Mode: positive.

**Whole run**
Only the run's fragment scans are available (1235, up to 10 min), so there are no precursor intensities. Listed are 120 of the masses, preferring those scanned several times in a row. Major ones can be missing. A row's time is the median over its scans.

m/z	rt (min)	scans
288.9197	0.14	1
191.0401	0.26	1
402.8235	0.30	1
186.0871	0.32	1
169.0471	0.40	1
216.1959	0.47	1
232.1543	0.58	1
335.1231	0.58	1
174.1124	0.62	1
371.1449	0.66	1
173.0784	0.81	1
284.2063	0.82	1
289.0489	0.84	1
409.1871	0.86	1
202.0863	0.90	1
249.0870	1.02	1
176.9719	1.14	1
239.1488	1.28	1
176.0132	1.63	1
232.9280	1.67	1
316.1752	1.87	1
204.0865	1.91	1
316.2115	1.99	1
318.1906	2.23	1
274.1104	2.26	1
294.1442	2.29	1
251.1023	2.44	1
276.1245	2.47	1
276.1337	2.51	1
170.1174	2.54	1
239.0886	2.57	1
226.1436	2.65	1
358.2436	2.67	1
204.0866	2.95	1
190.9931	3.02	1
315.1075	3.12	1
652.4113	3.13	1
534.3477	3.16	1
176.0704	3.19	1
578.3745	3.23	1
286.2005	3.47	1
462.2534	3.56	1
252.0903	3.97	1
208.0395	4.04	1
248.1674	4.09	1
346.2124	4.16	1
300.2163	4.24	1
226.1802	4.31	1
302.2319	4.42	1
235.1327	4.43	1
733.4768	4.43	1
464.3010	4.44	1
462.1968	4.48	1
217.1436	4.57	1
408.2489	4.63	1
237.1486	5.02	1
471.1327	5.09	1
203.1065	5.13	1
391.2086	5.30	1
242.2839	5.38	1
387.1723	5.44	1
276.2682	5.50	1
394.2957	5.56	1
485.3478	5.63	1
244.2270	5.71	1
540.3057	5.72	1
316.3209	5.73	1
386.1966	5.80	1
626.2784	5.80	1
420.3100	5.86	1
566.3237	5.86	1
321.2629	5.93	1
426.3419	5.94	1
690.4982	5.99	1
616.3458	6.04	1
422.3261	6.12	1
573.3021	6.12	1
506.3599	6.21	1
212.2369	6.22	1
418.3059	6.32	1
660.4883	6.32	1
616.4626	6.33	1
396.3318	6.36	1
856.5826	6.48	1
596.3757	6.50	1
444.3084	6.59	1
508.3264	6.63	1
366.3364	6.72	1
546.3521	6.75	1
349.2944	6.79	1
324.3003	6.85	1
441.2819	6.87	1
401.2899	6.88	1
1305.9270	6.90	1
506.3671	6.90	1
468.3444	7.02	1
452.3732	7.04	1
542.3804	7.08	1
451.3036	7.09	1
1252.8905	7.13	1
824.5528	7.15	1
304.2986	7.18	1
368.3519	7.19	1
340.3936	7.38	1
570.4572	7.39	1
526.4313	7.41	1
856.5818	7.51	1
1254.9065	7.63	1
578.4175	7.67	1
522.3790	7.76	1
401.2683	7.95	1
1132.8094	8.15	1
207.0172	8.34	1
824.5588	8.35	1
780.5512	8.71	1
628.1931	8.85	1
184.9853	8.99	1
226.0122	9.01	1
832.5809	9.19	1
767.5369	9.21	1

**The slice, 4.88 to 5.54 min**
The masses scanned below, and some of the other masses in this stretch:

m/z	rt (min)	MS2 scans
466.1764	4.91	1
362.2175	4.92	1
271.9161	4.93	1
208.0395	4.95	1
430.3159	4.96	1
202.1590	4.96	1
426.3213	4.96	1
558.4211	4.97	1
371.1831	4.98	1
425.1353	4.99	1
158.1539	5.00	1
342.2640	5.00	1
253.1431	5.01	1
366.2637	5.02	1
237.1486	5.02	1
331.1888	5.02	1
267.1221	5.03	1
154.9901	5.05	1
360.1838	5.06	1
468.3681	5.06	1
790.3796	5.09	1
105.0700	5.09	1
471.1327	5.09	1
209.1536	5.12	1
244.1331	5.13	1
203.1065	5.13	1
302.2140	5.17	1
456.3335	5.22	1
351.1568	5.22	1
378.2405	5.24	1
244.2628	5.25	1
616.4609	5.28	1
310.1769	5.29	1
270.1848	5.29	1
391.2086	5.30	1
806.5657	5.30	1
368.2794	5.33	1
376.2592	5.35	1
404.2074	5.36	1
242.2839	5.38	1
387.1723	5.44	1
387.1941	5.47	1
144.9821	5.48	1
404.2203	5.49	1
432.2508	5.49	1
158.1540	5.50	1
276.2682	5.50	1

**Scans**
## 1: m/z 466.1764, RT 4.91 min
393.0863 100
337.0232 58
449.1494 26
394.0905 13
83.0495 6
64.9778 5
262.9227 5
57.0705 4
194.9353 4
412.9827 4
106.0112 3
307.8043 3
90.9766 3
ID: Neutral losses: NH3 to 449.1494. Candidate ion formulas, none certain: C28H24N3O4+, score 0.63. Under C28H24N3O4+: assigned product ions: 449.1494 C28H21N2O4+, 393.0863 C24H13N2O4+, 83.0495 C5H7O+, 57.0705 C4H9+. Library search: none.

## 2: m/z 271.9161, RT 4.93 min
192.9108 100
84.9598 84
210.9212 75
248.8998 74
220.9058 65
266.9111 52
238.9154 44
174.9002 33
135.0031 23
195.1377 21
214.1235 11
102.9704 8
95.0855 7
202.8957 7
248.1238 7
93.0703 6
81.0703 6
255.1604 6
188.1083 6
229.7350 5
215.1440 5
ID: Reads as inorganic or metal-containing ion.

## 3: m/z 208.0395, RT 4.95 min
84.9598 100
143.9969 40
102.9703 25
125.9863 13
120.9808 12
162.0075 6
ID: Likely calcium adduct ion: CaC7H10N3O2+.

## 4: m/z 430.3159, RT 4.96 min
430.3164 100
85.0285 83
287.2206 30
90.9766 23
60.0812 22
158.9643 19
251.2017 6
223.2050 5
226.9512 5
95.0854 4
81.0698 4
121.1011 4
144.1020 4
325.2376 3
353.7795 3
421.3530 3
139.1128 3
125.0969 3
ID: Lipid: CAR 16:1;O2 (C23H43NO6, [M+H]+).
Annotated peaks: 430.3164 C23H44NO6+ (precursor); 325.2376 C19H33O4+; 287.2206 C16H31O4+; 223.2050 C15H27O+; 144.1020 C7H14NO2+; 121.1011 C9H13+; 95.0854 C7H11+; 85.0285 C4H5O2+; 81.0698 C6H9+; 60.0812 C3H10N+

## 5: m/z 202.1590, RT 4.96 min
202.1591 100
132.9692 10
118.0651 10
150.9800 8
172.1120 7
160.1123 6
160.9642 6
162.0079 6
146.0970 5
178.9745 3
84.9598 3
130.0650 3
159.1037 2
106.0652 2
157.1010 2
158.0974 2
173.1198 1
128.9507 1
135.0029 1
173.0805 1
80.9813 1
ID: C14H20N+; most likely C14H19N as [M+H]+. No structure assigned.

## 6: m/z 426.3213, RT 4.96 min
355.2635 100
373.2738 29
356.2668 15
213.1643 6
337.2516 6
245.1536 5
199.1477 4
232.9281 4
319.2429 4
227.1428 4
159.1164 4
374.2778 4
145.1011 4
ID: Putatively cholic acid (C24H40O5, [M+NH4]+): CC(CCC(=O)O)C1CCC2C3C(O)CC4CC(O)CCC4(C)C3CC(O)C12C.
Annotated peaks: 373.2738 C24H37O3+ (2 H2O + NH3 lost); 355.2635 C24H35O2+; 337.2516 C24H33O+; 227.1428 C16H19O+; 213.1643 C16H21+; 199.1477 C15H19+; 159.1164 C12H15+; 145.1011 C11H13+

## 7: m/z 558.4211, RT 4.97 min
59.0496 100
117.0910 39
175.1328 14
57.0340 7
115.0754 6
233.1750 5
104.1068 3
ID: [M+NH4]+ of C27H56O10, probably PPG (9), CC(O)COC(C)COC(C)COC(C)COC(C)COC(C)COC(C)COC(C)COC(C)CO.
Annotated peaks: 233.1750 C12H25O4+; 175.1328 C9H19O3+; 117.0910 C6H13O2+; 115.0754 C6H11O2+; 59.0496 C3H7O+; 57.0340 C3H5O+
Candidates for C27H56O10 [M+NH4]+, with the chance of each: PPG (9), CC(O)COC(C)COC(C)COC(C)COC(C)COC(C)COC(C)COC(C)COC(C)CO, p=0.77; something else, p=0.23

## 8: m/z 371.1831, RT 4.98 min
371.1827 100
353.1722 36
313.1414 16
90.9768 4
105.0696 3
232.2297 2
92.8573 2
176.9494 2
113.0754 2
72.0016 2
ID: C20H28NaO5+; most likely C20H28O5 as [M+Na]+. No structure assigned.
Annotated peaks: 371.1827 C20H28NaO5+ (precursor); 353.1722 C20H26NaO4+ (H2O lost); 313.1414 C17H22NaO4+ (C3H6O lost); 105.0696 C8H9+

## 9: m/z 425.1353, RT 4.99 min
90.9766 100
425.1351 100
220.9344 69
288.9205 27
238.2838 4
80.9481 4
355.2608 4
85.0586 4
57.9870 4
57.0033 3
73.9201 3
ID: Ion formula probably C22H26KO6+. Another ion of the same compound would help confirm this. Much of the strong signal is not assigned to this ion.

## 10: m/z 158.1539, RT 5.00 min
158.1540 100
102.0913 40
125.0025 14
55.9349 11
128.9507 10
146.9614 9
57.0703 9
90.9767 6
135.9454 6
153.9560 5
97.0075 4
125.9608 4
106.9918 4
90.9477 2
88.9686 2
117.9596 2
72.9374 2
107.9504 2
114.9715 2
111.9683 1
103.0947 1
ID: C9H20NO+; most likely C9H19NO as [M+H]+. No structure assigned.

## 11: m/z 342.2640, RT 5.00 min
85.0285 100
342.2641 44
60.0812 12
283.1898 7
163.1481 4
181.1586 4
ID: Fragments are those of a acylcarnitine. Mass fits CAR 12:1, C19H35NO4, as [M+H]+. The chain is known only by its carbons and double bonds.
Annotated peaks: 342.2641 C19H36NO4+ (precursor); 283.1898 C16H27O4+ (C3H9N lost); 163.1481 C12H19+; 85.0285 C4H5O2+; 60.0812 C3H10N+

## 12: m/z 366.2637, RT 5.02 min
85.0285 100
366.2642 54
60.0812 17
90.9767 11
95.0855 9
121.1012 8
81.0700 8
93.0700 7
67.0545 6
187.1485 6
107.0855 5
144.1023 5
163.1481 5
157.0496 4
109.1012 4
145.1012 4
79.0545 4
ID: Tentatively the lipid CAR 14:3 (C21H35NO4, [M+H]+).
Annotated peaks: 366.2642 C21H36NO4+ (precursor); 187.1485 C14H19+; 163.1481 C12H19+; 157.0496 C7H9O4+; 144.1023 C7H14NO2+; 121.1012 C9H13+; 109.1012 C8H13+; 107.0855 C8H11+; 95.0855 C7H11+; 93.0700 C7H9+; 85.0285 C4H5O2+; 81.0700 C6H9+; 67.0545 C5H7+; 60.0812 C3H10N+

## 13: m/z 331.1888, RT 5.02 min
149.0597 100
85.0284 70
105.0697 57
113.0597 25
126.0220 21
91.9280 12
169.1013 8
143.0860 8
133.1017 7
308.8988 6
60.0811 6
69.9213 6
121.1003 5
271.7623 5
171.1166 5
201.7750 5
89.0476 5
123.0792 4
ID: Ion formula probably C20H27O4+. A better scan would help confirm this.
Annotated peaks: 171.1166 C13H15+; 169.1013 C13H13+; 149.0597 C9H9O2+; 143.0860 C11H11+; 133.1017 C10H13+; 121.1003 C9H13+; 113.0597 C6H9O2+; 105.0697 C8H9+; 85.0284 C4H5O2+

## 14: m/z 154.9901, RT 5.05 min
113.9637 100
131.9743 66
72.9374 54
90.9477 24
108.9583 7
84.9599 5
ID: Reads as inorganic or metal-containing ion.

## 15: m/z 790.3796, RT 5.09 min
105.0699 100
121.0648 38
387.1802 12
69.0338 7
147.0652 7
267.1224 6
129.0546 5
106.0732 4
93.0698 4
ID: C44H56NO12+; most likely C22H26O6 as [2M+NH4]+. No structure assigned. Another ion of the same compound would help confirm this.
Annotated peaks: 387.1802 C22H27O6+; 267.1224 C14H19O5+; 147.0652 C6H11O4+; 129.0546 C6H9O3+; 121.0648 C8H9O+; 105.0699 C8H9+; 69.0338 C4H5O+

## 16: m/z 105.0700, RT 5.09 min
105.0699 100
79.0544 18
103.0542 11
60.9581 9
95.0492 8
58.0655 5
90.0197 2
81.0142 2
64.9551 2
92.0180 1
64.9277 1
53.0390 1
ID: The ion is C8H9+. A better scan would help confirm this.

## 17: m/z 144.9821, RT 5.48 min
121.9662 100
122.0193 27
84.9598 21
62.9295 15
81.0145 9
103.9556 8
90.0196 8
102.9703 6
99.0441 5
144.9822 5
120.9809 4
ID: Reads as inorganic or metal-containing ion.

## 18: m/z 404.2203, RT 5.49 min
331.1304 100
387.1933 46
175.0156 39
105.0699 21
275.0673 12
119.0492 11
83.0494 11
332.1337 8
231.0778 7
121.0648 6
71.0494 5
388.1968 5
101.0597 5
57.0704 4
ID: Reads as metal adduct ion.

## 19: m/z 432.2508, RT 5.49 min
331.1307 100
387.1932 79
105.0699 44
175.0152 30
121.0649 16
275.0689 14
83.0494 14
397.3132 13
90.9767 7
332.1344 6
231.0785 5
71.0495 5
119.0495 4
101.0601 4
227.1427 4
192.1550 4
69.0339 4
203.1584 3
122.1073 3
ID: Likely the lipid CAR 16:3 (C23H39NO4, [M+K]+). Another ion of the same compound would help confirm this.
Annotated peaks: 387.1932 C21H32KO4+ (C2H7N lost); 331.1307 C17H24KO4+; 275.0689 C13H16KO4+; 231.0785 C12H16KO2+; 227.1427 C16H19O+; 175.0152 C8H8KO2+; 121.0649 C8H9O+; 119.0495 C8H7O+; 105.0699 C8H9+; 101.0601 C5H9O2+; 83.0494 C5H7O+; 71.0495 C4H7O+

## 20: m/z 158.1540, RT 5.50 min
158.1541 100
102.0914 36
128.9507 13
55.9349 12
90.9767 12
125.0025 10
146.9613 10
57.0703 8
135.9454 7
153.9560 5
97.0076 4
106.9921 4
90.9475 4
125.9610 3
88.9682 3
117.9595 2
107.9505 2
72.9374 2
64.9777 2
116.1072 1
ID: C9H20NO+; most likely C9H19NO as [M+H]+. No structure assigned.

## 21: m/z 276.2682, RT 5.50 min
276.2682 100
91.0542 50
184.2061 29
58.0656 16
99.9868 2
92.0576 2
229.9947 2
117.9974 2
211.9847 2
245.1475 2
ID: Tentatively Benzyl-dimethyl-decylammonium, CCCCCCCCCC[N+](C)(C)Cc1ccccc1 or a related isomer (C19H34N, [M]+).
Annotated peaks: 276.2682 C19H34N+ (precursor); 184.2061 C12H26N+ (C7H8 lost); 91.0542 C7H7+; 58.0656 C3H8N+

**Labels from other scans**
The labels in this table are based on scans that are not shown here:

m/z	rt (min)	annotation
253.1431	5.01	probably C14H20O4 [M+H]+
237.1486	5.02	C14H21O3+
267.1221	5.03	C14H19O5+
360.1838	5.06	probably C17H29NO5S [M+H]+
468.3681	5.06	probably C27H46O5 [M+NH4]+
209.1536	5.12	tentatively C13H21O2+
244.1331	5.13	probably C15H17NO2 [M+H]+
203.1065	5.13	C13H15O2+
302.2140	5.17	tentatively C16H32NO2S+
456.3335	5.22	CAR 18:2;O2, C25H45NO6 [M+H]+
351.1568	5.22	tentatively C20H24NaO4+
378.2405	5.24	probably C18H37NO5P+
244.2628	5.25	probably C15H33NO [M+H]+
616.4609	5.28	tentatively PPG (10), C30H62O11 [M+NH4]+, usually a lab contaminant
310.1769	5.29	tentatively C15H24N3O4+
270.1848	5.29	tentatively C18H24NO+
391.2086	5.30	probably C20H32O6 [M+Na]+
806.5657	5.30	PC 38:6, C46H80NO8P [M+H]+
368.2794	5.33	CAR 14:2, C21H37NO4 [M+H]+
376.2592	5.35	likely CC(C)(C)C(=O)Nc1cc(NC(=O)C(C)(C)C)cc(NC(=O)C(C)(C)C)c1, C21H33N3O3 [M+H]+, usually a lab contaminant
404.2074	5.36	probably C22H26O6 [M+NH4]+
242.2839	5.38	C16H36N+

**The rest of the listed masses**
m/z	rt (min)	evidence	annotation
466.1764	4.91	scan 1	not assigned
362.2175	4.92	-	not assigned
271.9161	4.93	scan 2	probably an inorganic or metal-containing ion
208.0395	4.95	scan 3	probably a calcium adduct ion
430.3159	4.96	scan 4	CAR 16:1;O2, C23H43NO6 [M+H]+
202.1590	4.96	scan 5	probably C14H19N [M+H]+
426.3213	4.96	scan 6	putatively cholic acid, C24H40O5 [M+NH4]+
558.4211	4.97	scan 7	likely PPG (9), C27H56O10 [M+NH4]+, usually a lab contaminant
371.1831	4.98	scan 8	probably C20H28O5 [M+Na]+
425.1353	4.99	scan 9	tentatively C22H26KO6+ (the spectrum may be mixed)
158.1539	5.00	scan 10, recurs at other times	probably C9H19NO [M+H]+ (perhaps background, or a peak's tail)
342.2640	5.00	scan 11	CAR 12:1, C19H35NO4 [M+H]+
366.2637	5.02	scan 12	tentatively CAR 14:3, C21H35NO4 [M+H]+
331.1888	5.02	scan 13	tentatively C20H27O4+
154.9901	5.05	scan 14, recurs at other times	probably an inorganic or metal-containing ion (perhaps background, or a peak's tail)
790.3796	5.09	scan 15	probably C22H26O6 [2M+NH4]+
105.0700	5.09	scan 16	probably C8H9+
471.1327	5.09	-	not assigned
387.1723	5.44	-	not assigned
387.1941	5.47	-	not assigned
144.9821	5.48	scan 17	probably an inorganic or metal-containing ion
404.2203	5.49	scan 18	probably a metal adduct ion
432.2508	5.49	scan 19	likely CAR 16:3, C23H39NO4 [M+K]+
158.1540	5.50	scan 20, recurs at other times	probably C9H19NO [M+H]+ (perhaps background, or a peak's tail)
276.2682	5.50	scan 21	tentatively Benzyl-dimethyl-decylammonium or an isomer, C19H34N [M]+, usually a lab contaminant